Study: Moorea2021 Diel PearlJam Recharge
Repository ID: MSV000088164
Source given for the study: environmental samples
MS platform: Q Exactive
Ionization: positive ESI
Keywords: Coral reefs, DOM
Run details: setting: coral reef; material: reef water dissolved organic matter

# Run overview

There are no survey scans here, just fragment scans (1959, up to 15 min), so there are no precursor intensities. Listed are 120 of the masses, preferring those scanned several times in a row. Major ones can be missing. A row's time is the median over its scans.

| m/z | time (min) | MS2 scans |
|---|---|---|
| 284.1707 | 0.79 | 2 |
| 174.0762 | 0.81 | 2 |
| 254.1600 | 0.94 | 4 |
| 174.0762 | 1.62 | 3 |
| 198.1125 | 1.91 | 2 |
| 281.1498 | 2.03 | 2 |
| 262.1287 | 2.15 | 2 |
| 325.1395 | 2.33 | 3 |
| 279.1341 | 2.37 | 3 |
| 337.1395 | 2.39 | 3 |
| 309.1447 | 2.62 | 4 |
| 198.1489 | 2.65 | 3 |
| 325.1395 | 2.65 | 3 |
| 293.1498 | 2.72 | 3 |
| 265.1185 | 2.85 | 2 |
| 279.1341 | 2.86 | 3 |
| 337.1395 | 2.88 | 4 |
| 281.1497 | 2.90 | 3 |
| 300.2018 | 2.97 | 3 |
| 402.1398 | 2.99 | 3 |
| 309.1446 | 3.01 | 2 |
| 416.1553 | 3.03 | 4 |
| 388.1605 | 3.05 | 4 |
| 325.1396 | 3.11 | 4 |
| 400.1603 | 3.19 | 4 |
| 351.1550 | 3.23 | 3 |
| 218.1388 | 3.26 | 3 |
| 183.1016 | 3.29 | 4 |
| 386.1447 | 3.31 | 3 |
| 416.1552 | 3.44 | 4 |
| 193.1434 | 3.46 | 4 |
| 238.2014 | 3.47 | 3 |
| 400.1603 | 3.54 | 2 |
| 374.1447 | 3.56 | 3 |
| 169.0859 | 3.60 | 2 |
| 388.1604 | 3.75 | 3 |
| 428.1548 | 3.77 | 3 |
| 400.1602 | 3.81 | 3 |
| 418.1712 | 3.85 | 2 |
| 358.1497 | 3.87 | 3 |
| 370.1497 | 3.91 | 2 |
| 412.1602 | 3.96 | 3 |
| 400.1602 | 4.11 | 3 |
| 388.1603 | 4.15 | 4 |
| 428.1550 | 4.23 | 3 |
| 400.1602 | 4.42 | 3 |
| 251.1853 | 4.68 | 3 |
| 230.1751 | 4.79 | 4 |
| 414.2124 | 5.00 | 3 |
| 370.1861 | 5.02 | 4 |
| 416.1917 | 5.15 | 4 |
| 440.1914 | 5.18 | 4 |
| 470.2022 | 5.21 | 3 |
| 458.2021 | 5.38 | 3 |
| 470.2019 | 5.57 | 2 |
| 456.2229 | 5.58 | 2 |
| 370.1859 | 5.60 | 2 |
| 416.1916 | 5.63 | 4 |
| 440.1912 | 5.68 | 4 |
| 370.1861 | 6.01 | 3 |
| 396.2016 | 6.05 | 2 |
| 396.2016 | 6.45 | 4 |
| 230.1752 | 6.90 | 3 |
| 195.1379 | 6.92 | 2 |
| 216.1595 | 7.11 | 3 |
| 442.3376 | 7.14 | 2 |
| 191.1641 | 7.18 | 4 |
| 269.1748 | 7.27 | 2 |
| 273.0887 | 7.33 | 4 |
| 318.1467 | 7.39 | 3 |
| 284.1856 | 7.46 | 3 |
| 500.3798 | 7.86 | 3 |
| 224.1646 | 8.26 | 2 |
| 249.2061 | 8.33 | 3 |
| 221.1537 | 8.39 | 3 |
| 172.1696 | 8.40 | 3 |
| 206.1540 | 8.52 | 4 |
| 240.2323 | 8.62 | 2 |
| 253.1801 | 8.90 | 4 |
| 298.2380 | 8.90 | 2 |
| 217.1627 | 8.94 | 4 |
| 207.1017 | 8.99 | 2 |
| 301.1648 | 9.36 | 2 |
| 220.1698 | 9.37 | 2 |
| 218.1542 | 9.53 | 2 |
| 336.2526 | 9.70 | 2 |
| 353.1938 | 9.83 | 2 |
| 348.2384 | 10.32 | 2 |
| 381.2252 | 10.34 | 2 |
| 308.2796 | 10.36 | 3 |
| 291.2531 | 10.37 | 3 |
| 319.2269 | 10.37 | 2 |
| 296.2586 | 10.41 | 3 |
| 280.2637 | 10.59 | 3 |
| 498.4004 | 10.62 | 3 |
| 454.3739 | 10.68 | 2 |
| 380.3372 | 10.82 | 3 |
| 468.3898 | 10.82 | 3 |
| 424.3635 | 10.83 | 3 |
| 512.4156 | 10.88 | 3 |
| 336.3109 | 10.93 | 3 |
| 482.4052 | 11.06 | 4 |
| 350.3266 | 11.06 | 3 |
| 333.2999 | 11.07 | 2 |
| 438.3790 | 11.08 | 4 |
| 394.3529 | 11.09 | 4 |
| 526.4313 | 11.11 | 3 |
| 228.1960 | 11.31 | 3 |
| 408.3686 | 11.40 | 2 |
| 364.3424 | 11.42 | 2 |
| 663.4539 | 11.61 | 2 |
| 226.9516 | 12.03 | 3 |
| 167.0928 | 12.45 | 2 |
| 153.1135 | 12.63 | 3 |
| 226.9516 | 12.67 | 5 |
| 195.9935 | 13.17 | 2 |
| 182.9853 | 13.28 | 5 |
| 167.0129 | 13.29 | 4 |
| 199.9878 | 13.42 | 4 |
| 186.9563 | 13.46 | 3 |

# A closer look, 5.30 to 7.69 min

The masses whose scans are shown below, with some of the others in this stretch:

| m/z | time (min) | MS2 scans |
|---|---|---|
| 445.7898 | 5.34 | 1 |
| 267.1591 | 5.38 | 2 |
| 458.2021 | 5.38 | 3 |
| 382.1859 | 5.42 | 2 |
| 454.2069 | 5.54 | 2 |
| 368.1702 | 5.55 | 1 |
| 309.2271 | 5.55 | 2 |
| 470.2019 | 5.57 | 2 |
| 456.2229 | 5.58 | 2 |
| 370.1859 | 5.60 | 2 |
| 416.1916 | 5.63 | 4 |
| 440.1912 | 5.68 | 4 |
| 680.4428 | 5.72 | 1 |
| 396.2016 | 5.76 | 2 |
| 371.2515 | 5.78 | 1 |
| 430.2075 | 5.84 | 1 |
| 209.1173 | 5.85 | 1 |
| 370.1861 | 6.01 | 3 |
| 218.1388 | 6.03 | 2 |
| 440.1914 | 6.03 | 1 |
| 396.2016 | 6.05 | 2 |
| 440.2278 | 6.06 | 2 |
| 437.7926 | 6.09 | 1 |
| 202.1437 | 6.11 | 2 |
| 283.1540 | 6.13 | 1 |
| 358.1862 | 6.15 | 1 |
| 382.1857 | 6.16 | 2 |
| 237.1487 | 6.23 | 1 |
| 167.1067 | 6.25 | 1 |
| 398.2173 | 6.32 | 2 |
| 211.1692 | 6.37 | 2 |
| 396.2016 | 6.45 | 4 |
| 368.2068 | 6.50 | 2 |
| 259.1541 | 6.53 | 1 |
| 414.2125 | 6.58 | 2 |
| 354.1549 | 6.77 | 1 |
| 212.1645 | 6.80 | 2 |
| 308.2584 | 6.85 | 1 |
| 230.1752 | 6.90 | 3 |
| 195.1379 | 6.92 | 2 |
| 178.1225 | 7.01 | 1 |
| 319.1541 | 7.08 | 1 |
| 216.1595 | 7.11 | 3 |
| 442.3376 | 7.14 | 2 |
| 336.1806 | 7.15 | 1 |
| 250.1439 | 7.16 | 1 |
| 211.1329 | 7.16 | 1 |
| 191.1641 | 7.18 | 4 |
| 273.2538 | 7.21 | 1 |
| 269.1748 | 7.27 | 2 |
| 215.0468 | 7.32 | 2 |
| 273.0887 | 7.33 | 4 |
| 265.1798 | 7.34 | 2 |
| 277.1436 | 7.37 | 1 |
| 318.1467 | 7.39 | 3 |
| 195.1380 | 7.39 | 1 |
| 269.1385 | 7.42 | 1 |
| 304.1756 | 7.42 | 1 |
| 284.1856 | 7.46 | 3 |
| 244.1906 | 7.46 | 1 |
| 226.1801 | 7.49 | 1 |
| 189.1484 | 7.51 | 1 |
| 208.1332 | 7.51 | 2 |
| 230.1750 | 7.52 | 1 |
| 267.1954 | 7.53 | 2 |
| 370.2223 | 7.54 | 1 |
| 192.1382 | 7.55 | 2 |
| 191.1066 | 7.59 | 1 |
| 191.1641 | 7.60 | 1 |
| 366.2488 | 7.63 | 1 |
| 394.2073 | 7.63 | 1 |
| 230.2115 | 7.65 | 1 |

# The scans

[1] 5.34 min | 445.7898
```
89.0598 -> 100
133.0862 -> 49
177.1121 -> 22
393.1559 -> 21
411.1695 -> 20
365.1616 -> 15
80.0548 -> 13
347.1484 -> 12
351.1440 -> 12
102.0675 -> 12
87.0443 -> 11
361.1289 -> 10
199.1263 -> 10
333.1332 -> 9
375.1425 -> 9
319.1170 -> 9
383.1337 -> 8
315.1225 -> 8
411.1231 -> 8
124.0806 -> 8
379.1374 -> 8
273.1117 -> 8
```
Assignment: Low-mass fragments fit 133.0862 C6H13O3+, 89.0598 C4H9O2+, 87.0443 C4H7O2+. Often a marker: 133.0862 (polyethylene glycol unit), 89.0598 (polyethylene glycol unit); isomers are possible. Formula: undetermined. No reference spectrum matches.

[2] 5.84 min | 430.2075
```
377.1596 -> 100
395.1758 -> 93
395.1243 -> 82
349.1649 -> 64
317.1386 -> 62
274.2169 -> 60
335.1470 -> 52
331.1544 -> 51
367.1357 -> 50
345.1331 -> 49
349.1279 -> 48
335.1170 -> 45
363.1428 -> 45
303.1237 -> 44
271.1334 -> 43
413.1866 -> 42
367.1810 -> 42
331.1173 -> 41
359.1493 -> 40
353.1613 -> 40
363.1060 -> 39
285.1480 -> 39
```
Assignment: Composition C20H32NO9+; not identified further.
Peak formulas, by exact mass:
m/z 271.1334 C17H19O3+
m/z 274.2169 C18H28NO+
m/z 285.1480 C18H21O3+
m/z 303.1237 C17H19O5+
m/z 317.1386 C18H21O5+
m/z 331.1173 C18H19O6+
m/z 331.1544 C19H23O5+
m/z 345.1331 C19H21O6+
m/z 349.1279 C18H21O7+
m/z 349.1649 C19H25O6+
m/z 359.1493 C20H23O6+
m/z 363.1428 C19H23O7+
m/z 377.1596 C20H25O7+

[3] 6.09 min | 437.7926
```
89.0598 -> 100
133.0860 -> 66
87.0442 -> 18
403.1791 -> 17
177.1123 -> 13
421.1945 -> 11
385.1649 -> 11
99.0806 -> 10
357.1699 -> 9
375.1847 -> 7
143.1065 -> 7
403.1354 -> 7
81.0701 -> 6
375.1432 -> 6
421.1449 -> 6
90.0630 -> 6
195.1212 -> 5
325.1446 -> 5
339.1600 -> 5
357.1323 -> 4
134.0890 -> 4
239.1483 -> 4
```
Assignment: Low-mass fragments fit 143.1065 C8H15O2+, 133.0860 C6H13O3+, 99.0806 C6H11O+, 89.0598 C4H9O2+, 87.0442 C4H7O2+, 81.0701 C6H9+. Often a marker: 133.0860 (polyethylene glycol unit), 89.0598 (polyethylene glycol unit); isomers are possible. Formula: undetermined. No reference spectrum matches.

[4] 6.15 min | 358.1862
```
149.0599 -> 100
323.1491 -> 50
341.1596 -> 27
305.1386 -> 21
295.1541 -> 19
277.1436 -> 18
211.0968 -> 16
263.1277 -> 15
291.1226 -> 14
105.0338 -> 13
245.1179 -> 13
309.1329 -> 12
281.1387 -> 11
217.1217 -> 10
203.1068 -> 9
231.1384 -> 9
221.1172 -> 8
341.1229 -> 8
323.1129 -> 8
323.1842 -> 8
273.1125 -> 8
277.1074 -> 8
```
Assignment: Likely formula C17H24O7 ([M+NH4]+, ion C17H28NO7+). Class: Benzene and substituted derivatives.
Peak formulas, by exact mass:
m/z 105.0338 C7H5O+
m/z 149.0599 C9H9O2+
m/z 211.0968 C11H15O4+
m/z 217.1217 C14H17O2+
m/z 221.1172 C13H17O3+
m/z 231.1384 C15H19O2+
m/z 245.1179 C15H17O3+
m/z 263.1277 C15H19O4+
m/z 273.1125 C16H17O4+
m/z 277.1074 C15H17O5+
m/z 277.1436 C16H21O4+
m/z 281.1387 C15H21O5+
m/z 291.1226 C16H19O5+
m/z 295.1541 C16H23O5+
m/z 305.1386 C17H21O5+
m/z 309.1329 C16H21O6+
m/z 323.1491 C17H23O6+
m/z 341.1596 C17H25O7+

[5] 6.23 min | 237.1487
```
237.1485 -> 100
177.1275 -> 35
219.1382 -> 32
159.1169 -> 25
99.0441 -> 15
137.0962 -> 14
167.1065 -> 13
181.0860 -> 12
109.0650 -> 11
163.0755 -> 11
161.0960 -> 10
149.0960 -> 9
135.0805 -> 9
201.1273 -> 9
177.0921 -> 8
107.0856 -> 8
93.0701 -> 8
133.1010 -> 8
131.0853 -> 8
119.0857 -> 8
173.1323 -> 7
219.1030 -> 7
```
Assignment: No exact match. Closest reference: parthenolide, C=C1C(=O)OC2C1CCC(C)=CCCC1(C)OC21 ([M+H]+ 249.1485), shifted by -12.0000 (-C). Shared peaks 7, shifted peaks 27. So [M+H]+ of C14H20O3. Treat the relationship as a lead only.
Peak formulas, by exact mass:
m/z 93.0701 C7H9+
m/z 107.0856 C8H11+
m/z 109.0650 C7H9O+
m/z 119.0857 C9H11+
m/z 131.0853 C10H11+
m/z 133.1010 C10H13+
m/z 135.0805 C9H11O+
m/z 149.0960 C10H13O+
m/z 159.1169 C12H15+
m/z 161.0960 C11H13O+
m/z 163.0755 C10H11O2+
m/z 173.1323 C13H17+
m/z 177.0921 C11H13O2+
m/z 177.1275 C12H17O+
m/z 201.1273 C14H17O+
m/z 219.1382 C14H19O2+
m/z 237.1485 C14H21O3+ precursor

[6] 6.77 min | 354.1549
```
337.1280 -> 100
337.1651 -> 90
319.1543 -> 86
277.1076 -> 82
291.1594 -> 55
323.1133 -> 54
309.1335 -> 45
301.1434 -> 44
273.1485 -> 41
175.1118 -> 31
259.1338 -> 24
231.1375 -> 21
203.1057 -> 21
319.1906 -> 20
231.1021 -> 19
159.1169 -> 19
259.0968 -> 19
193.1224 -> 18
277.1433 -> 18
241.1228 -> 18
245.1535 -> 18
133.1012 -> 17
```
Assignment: Likely formula C17H20O7 ([M+NH4]+, ion C17H24NO7+).
Peak formulas, by exact mass:
m/z 133.1012 C10H13+
m/z 159.1169 C12H15+
m/z 175.1118 C12H15O+
m/z 193.1224 C12H17O2+
m/z 231.1021 C14H15O3+
m/z 231.1375 C15H19O2+
m/z 241.1228 C16H17O2+
m/z 245.1535 C16H21O2+
m/z 259.0968 C15H15O4+
m/z 259.1338 C16H19O3+
m/z 277.1076 C15H17O5+
m/z 277.1433 C16H21O4+
m/z 309.1335 C16H21O6+
m/z 323.1133 C16H19O7+
m/z 337.1280 C17H21O7+

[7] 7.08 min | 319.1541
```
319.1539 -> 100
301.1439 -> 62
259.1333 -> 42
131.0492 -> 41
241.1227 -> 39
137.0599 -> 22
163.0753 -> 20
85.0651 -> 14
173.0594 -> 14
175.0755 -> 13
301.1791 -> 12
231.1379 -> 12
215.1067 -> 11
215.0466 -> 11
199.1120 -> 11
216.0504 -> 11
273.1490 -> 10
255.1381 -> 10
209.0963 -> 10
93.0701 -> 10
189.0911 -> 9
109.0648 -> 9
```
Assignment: Composition C18H23O5+; not identified further.
Peak formulas, by exact mass:
m/z 85.0651 C5H9O+
m/z 93.0701 C7H9+
m/z 109.0648 C7H9O+
m/z 131.0492 C9H7O+
m/z 137.0599 C8H9O2+
m/z 163.0753 C10H11O2+
m/z 173.0594 C11H9O2+
m/z 175.0755 C11H11O2+
m/z 189.0911 C12H13O2+
m/z 199.1120 C14H15O+
m/z 209.0963 C15H13O+
m/z 215.1067 C14H15O2+
m/z 231.1379 C15H19O2+
m/z 241.1227 C16H17O2+
m/z 255.1381 C17H19O2+
m/z 259.1333 C16H19O3+
m/z 273.1490 C17H21O3+
m/z 301.1439 C18H21O4+
m/z 319.1539 C18H23O5+ precursor

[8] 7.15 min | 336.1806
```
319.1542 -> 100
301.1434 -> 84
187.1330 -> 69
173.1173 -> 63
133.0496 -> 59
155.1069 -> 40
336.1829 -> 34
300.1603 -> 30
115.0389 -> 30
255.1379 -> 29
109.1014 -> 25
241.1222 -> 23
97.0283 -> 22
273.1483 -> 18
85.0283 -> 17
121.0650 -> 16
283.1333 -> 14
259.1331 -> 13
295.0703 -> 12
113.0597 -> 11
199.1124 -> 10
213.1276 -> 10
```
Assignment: Composition C18H26NO5+; not identified further.
Peak formulas, by exact mass:
m/z 85.0283 C4H5O2+
m/z 97.0283 C5H5O2+
m/z 109.1014 C8H13+
m/z 113.0597 C6H9O2+
m/z 115.0389 C5H7O3+
m/z 121.0650 C8H9O+
m/z 133.0496 C5H9O4+
m/z 155.1069 C9H15O2+
m/z 173.1173 C9H17O3+
m/z 187.1330 C10H19O3+
m/z 199.1124 C14H15O+
m/z 213.1276 C15H17O+
m/z 241.1222 C16H17O2+
m/z 255.1379 C17H19O2+
m/z 259.1331 C16H19O3+
m/z 273.1483 C17H21O3+
m/z 283.1333 C18H19O3+
m/z 300.1603 C18H22NO3+
m/z 301.1434 C18H21O4+
m/z 319.1542 C18H23O5+
m/z 336.1829 C18H26NO5+ precursor

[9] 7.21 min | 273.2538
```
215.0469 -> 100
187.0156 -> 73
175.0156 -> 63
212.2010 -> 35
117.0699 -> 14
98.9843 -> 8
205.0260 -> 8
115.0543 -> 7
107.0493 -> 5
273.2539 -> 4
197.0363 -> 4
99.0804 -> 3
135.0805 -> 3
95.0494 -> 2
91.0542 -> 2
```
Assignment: Formula: undetermined. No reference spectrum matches.

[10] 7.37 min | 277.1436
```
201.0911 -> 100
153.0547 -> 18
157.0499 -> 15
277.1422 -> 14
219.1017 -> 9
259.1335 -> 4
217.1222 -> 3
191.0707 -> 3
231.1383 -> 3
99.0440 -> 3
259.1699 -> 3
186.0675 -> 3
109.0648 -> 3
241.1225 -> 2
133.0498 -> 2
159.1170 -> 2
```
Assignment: Composition C16H21O4+; not identified further.
Peak formulas, by exact mass:
m/z 153.0547 C8H9O3+
m/z 157.0499 C7H9O4+
m/z 201.0911 C13H13O2+
m/z 219.1017 C13H15O3+
m/z 259.1335 C16H19O3+
m/z 277.1422 C16H21O4+ precursor

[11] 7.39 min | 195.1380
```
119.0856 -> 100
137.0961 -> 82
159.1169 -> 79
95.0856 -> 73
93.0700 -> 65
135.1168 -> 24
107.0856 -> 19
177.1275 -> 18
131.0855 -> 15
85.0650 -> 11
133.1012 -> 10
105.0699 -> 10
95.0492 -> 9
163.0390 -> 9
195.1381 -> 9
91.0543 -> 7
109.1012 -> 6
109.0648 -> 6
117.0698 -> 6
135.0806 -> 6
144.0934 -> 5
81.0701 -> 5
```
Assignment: Composition C12H19O2+; not identified further.
Peak formulas, by exact mass:
m/z 81.0701 C6H9+
m/z 85.0650 C5H9O+
m/z 91.0543 C7H7+
m/z 93.0700 C7H9+
m/z 95.0492 C6H7O+
m/z 95.0856 C7H11+
m/z 105.0699 C8H9+
m/z 107.0856 C8H11+
m/z 109.0648 C7H9O+
m/z 109.1012 C8H13+
m/z 117.0698 C9H9+
m/z 119.0856 C9H11+
m/z 131.0855 C10H11+
m/z 133.1012 C10H13+
m/z 135.0806 C9H11O+
m/z 135.1168 C10H15+
m/z 137.0961 C9H13O+
m/z 159.1169 C12H15+
m/z 177.1275 C12H17O+
m/z 195.1381 C12H19O2+ precursor

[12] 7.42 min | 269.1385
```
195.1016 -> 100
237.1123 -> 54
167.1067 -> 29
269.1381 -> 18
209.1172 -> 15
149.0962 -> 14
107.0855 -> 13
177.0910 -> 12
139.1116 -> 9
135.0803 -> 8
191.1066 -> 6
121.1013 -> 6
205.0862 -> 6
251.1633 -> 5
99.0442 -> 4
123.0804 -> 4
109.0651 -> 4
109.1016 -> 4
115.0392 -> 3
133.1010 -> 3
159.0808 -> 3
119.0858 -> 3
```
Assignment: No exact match. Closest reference: Methyl jasmonate, CCC=CCC1C(=O)CCC1CC(=O)OC ([M+H]+ 225.1485), shifted by +43.9898 (+CO2). 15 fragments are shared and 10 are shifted. Formula C14H20O5, [M+H]+. The formula is firmer than the structure.
Peak formulas, by exact mass:
m/z 99.0442 C5H7O2+
m/z 107.0855 C8H11+
m/z 109.0651 C7H9O+
m/z 109.1016 C8H13+
m/z 119.0858 C9H11+
m/z 121.1013 C9H13+
m/z 123.0804 C8H11O+
m/z 133.1010 C10H13+
m/z 149.0962 C10H13O+
m/z 167.1067 C10H15O2+
m/z 177.0910 C11H13O2+
m/z 191.1066 C12H15O2+
m/z 195.1016 C11H15O3+
m/z 209.1172 C12H17O3+
m/z 237.1123 C13H17O4+
m/z 269.1381 C14H21O5+ precursor

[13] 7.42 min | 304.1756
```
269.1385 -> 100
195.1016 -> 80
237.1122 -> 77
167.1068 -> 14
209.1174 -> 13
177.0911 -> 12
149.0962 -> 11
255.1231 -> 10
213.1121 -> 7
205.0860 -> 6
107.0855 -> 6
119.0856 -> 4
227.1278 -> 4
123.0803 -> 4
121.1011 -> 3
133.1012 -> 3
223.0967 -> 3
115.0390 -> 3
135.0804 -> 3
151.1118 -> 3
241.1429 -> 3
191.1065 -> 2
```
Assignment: Composition C14H26NO6+; not identified further.
Peak formulas, by exact mass:
m/z 107.0855 C8H11+
m/z 119.0856 C9H11+
m/z 123.0803 C8H11O+
m/z 149.0962 C10H13O+
m/z 167.1068 C10H15O2+
m/z 177.0911 C11H13O2+
m/z 195.1016 C11H15O3+
m/z 205.0860 C12H13O3+
m/z 209.1174 C12H17O3+
m/z 213.1121 C11H17O4+
m/z 227.1278 C12H19O4+
m/z 237.1122 C13H17O4+
m/z 255.1231 C13H19O5+
m/z 269.1385 C14H21O5+

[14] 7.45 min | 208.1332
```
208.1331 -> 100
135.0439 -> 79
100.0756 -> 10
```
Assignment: Composition C12H18NO2+; not identified further. Class: Benzene and substituted derivatives.
Peak formulas, by exact mass:
m/z 100.0756 C5H10NO+
m/z 135.0439 C8H7O2+
m/z 208.1331 C12H18NO2+ precursor

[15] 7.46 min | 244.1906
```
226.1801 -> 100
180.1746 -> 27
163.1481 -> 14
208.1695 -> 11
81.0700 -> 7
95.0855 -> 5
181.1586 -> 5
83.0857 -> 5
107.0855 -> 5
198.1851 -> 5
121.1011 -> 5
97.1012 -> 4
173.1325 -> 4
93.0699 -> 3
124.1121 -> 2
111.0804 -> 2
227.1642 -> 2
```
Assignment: Likely formula C13H25NO3 ([M+H]+, ion C13H26NO3+). Class: Fatty Acyls.
Ranked candidates for C13H25NO3 [M+H]+:
13-amino-13-oxotridecanoic acid, NC(=O)CCCCCCCCCCCC(=O)O (in silico), p=21%
other, p=79%
Peak formulas, by exact mass:
m/z 81.0700 C6H9+
m/z 83.0857 C6H11+
m/z 95.0855 C7H11+
m/z 97.1012 C7H13+
m/z 107.0855 C8H11+
m/z 121.1011 C9H13+
m/z 163.1481 C12H19+
m/z 180.1746 C12H22N+
m/z 181.1586 C12H21O+
m/z 198.1851 C12H24NO+
m/z 208.1695 C13H22NO+
m/z 226.1801 C13H24NO2+

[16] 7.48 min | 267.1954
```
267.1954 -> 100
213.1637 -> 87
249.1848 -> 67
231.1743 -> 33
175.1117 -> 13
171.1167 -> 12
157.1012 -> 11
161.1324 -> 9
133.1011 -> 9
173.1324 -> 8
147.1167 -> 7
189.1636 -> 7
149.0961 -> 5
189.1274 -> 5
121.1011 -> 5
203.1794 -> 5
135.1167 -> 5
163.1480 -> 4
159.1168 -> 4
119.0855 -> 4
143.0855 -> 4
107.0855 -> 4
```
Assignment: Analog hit: aphidicolin | CC1(CO)C(O)CCC2(C)C1CCC1CC3CC12CCC3(O)CO | [M+H-H2O]+ | delta -54.0470 | -C4H6. 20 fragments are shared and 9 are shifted. Ion formula C16H27O3+. The link is tentative.
Peak formulas, by exact mass:
m/z 107.0855 C8H11+
m/z 119.0855 C9H11+
m/z 121.1011 C9H13+
m/z 133.1011 C10H13+
m/z 135.1167 C10H15+
m/z 143.0855 C11H11+
m/z 147.1167 C11H15+
m/z 149.0961 C10H13O+
m/z 161.1324 C12H17+
m/z 171.1167 C13H15+
m/z 173.1324 C13H17+
m/z 189.1274 C13H17O+
m/z 203.1794 C15H23+
m/z 213.1637 C16H21+
m/z 231.1743 C16H23O+
m/z 249.1848 C16H25O2+
m/z 267.1954 C16H27O3+ precursor

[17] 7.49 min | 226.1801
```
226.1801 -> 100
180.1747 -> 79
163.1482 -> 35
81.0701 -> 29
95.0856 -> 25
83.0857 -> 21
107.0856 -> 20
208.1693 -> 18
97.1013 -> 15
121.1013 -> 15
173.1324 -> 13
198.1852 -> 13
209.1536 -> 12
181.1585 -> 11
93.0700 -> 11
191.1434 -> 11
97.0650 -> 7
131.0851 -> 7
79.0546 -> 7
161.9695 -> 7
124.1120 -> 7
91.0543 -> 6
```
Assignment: Elutes with scan 15, and the two masses fit one molecule, C13H25NO3, as [M+H]+ there and [M+H-H2O]+ here. That would make the ion C13H24NO2+.
Peak formulas, by exact mass:
m/z 79.0546 C6H7+
m/z 81.0701 C6H9+
m/z 83.0857 C6H11+
m/z 91.0543 C7H7+
m/z 93.0700 C7H9+
m/z 95.0856 C7H11+
m/z 97.0650 C6H9O+
m/z 97.1013 C7H13+
m/z 107.0856 C8H11+
m/z 121.1013 C9H13+
m/z 124.1120 C8H14N+
m/z 131.0851 C10H11+
m/z 163.1482 C12H19+
m/z 173.1324 C13H17+
m/z 180.1747 C12H22N+
m/z 181.1585 C12H21O+
m/z 191.1434 C13H19O+
m/z 208.1693 C13H22NO+
m/z 209.1536 C13H21O2+
m/z 226.1801 C13H24NO2+ precursor

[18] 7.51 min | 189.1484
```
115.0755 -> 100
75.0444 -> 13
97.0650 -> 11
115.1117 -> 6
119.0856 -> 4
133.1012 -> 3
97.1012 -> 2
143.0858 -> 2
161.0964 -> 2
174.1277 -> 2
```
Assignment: Likely formula C10H20O3 ([M+H]+, ion C10H21O3+).
Peak formulas, by exact mass:
m/z 75.0444 C3H7O2+
m/z 97.0650 C6H9O+
m/z 115.0755 C6H11O2+
m/z 115.1117 C7H15O+
m/z 119.0856 C9H11+

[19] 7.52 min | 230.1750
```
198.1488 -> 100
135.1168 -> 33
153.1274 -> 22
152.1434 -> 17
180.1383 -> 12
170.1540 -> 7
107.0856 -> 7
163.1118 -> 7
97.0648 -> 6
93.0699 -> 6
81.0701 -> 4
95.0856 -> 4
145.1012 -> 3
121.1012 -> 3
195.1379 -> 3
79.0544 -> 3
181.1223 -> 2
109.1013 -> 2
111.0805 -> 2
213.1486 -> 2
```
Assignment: Likely formula C12H23NO3 ([M+H]+, ion C12H24NO3+). Class: Fatty Acyls.
Peak formulas, by exact mass:
m/z 81.0701 C6H9+
m/z 93.0699 C7H9+
m/z 97.0648 C6H9O+
m/z 107.0856 C8H11+
m/z 135.1168 C10H15+
m/z 152.1434 C10H18N+
m/z 153.1274 C10H17O+
m/z 163.1118 C11H15O+
m/z 170.1540 C10H20NO+
m/z 180.1383 C11H18NO+
m/z 198.1488 C11H20NO2+

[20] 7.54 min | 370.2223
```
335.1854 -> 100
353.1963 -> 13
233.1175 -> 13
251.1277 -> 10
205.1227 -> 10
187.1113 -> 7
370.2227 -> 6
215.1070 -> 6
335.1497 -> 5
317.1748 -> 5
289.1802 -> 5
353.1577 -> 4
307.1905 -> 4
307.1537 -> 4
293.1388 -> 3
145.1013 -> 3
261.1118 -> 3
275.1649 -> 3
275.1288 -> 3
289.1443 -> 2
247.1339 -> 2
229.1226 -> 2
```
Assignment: Likely formula C19H28O6 ([M+NH4]+, ion C19H32NO6+).
Peak formulas, by exact mass:
m/z 187.1113 C13H15O+
m/z 205.1227 C13H17O2+
m/z 251.1277 C14H19O4+
m/z 289.1802 C18H25O3+
m/z 317.1748 C19H25O4+
m/z 335.1854 C19H27O5+
m/z 353.1963 C19H29O6+
m/z 370.2227 C19H32NO6+ precursor

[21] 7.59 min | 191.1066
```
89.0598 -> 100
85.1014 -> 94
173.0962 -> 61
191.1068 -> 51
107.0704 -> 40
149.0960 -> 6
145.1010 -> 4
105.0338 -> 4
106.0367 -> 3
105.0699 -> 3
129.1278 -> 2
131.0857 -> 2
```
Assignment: Composition C12H15O2+; not identified further.
Peak formulas, by exact mass:
m/z 149.0960 C10H13O+
m/z 173.0962 C12H13O+
m/z 191.1068 C12H15O2+ precursor

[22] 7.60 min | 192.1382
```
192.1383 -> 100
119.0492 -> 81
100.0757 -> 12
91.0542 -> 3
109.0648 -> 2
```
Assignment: DEET, CCN(CC)C(=O)c1cccc(C)c1; C12H17NO, [M+H]+. No standard was run. Class: Benzene and substituted derivatives.
Ranked candidates for C12H17NO [M+H]+:
DEET, CCN(CC)C(=O)c1cccc(C)c1, p=94%
other, p=6%
Peak formulas, by exact mass:
m/z 100.0757 C5H10NO+ (*C(=O)N(CC)CC)
m/z 119.0492 C8H7O+ (*C(=O)c1cccc(C)c1)
m/z 192.1383 C12H18NO+ precursor

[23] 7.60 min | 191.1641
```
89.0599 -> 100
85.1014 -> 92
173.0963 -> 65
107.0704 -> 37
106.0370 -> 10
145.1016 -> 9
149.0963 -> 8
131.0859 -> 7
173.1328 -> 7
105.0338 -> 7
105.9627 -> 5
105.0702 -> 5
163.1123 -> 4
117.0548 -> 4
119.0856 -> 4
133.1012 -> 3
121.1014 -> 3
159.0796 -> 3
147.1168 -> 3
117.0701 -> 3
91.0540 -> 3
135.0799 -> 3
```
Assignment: Likely formula C10H22O3 ([M+H]+, ion C10H23O3+). Class: Organooxygen compounds.
Ranked candidates for C10H22O3 [M+H]+:
2-[2-(Hexyloxy)ethoxy]ethanol, CCCCCCOCCOCCO, p=29%
2-[2-(3-methylpentoxy)ethoxy]ethanol, CCC(C)CCOCCOCCO, p=4%
other, p=67%
Peak formulas, by exact mass:
m/z 85.1014 C6H13+
m/z 89.0599 C4H9O2+
m/z 107.0704 C4H11O3+

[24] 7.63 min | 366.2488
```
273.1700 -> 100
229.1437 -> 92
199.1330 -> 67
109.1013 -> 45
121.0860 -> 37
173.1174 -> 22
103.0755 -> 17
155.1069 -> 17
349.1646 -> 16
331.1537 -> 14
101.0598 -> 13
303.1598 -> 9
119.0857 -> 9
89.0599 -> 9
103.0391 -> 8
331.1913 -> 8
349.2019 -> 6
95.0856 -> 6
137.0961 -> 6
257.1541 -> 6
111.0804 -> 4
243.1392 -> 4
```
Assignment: Likely formula C17H32O7 ([M+NH4]+, ion C17H36NO7+).
Peak formulas, by exact mass:
m/z 89.0599 C4H9O2+
m/z 95.0856 C7H11+
m/z 101.0598 C5H9O2+
m/z 103.0391 C4H7O3+
m/z 103.0755 C5H11O2+
m/z 109.1013 C8H13+
m/z 111.0804 C7H11O+
m/z 119.0857 C9H11+
m/z 121.0860 C5H13O3+
m/z 137.0961 C9H13O+
m/z 155.1069 C9H15O2+
m/z 173.1174 C9H17O3+
m/z 199.1330 C11H19O3+
m/z 273.1700 C14H25O5+

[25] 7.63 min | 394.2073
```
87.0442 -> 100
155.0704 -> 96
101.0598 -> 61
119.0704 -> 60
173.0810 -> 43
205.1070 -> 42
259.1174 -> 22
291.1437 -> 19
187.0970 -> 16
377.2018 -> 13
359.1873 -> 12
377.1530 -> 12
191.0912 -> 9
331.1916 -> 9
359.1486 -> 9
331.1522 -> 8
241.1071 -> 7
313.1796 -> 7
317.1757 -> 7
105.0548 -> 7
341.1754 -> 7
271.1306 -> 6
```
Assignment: Likely formula C17H28O9 ([M+NH4]+, ion C17H32NO9+). Class: Carboxylic acids and derivatives.
Peak formulas, by exact mass:
m/z 87.0442 C4H7O2+
m/z 101.0598 C5H9O2+
m/z 105.0548 C4H9O3+
m/z 119.0704 C5H11O3+
m/z 155.0704 C8H11O3+
m/z 173.0810 C8H13O4+
m/z 187.0970 C9H15O4+
m/z 191.0912 C8H15O5+
m/z 205.1070 C9H17O5+
m/z 259.1174 C12H19O6+
m/z 291.1437 C13H23O7+

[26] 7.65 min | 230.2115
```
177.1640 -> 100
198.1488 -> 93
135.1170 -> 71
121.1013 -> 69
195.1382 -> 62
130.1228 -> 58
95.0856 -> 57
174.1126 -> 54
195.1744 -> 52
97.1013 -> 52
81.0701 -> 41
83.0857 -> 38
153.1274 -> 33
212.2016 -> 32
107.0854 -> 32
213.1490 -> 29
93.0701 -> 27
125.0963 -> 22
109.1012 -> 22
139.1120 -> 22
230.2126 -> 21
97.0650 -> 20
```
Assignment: Composition C13H28NO2+; not identified further.
Peak formulas, by exact mass:
m/z 81.0701 C6H9+
m/z 83.0857 C6H11+
m/z 93.0701 C7H9+
m/z 95.0856 C7H11+
m/z 97.0650 C6H9O+
m/z 97.1013 C7H13+
m/z 107.0854 C8H11+
m/z 109.1012 C8H13+
m/z 121.1013 C9H13+
m/z 125.0963 C8H13O+
m/z 130.1228 C7H16NO+
m/z 135.1170 C10H15+
m/z 153.1274 C10H17O+
m/z 177.1640 C13H21+
m/z 195.1744 C13H23O+
m/z 212.2016 C13H26NO+
m/z 230.2126 C13H28NO2+ precursor

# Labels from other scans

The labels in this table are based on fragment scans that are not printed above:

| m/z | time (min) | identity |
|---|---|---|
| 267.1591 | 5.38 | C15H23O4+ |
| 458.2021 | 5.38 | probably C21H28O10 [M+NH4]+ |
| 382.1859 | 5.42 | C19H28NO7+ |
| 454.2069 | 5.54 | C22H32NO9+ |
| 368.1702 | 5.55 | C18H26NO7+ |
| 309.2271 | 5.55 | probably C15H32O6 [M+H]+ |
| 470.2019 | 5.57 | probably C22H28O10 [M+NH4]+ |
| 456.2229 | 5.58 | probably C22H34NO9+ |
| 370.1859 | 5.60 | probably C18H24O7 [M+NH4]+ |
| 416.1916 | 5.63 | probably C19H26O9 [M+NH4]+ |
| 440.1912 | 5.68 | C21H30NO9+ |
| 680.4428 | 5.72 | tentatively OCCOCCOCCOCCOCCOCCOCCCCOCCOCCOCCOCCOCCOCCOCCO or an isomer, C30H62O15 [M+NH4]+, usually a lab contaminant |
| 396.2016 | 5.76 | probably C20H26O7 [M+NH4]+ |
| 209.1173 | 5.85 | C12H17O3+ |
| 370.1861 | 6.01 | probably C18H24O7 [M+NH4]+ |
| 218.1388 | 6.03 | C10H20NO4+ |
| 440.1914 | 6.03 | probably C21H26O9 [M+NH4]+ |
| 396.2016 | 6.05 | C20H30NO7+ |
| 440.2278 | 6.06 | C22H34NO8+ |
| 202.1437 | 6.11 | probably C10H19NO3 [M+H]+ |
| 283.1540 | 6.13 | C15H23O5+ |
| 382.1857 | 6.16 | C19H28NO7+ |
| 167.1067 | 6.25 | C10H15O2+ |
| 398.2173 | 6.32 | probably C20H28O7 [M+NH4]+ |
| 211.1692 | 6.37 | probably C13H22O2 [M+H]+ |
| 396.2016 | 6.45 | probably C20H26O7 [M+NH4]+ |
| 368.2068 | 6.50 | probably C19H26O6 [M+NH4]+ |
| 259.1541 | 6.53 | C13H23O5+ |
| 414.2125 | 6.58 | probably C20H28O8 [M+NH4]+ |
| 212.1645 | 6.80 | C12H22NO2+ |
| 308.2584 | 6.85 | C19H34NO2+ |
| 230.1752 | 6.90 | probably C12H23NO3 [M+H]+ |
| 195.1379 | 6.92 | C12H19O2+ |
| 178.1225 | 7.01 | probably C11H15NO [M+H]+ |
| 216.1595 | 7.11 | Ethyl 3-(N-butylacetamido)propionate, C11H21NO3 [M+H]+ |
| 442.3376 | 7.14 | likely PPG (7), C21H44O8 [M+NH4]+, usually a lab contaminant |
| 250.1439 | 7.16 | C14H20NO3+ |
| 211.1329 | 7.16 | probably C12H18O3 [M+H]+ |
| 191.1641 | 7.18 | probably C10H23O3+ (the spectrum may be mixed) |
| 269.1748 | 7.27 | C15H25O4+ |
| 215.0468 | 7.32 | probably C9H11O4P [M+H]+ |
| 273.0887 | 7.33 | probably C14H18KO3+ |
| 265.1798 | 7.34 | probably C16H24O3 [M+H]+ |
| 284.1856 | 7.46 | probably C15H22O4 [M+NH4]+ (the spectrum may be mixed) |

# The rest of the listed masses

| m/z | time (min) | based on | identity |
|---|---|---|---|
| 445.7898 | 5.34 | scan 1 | unassigned |
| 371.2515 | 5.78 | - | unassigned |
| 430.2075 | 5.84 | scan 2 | C20H32NO9+ |
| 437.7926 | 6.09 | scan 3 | unassigned |
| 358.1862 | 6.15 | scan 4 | probably C17H24O7 [M+NH4]+ |
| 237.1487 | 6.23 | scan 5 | probably C14H20O3 [M+H]+ |
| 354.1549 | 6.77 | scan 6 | probably C17H20O7 [M+NH4]+ |
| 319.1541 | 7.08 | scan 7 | C18H23O5+ |
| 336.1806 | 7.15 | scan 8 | C18H26NO5+ |
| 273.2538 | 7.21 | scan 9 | unassigned |
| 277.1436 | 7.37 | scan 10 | C16H21O4+ |
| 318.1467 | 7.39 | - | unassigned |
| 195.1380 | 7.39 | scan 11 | C12H19O2+ |
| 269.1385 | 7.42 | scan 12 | probably C14H20O5 [M+H]+ |
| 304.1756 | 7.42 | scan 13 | C14H26NO6+ |
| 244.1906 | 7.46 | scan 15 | probably C13H25NO3 [M+H]+ |
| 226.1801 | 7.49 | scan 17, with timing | probably [M+H-H2O]+ of the molecule that gives 244.1906 (C13H25NO3) |
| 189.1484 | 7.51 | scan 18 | probably C10H20O3 [M+H]+ |
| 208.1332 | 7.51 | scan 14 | C12H18NO2+ |
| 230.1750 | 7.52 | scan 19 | probably C12H23NO3 [M+H]+ |
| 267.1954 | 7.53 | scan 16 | C16H27O3+ |
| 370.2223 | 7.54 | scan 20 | probably C19H28O6 [M+NH4]+ |
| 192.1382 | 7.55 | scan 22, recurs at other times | DEET, C12H17NO [M+H]+ (perhaps background, or a peak's tail) |
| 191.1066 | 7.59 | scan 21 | C12H15O2+ |
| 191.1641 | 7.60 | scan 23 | probably C10H22O3 [M+H]+ |
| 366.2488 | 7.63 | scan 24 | probably C17H32O7 [M+NH4]+ |
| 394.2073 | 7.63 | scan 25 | probably C17H28O9 [M+NH4]+ |
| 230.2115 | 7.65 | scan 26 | C13H28NO2+ |

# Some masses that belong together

- At 7.46 min, 2 masses probably come from one molecule, C13H25NO3: 244.1906 [M+H]+ and 226.1801 [M+H-H2O]+.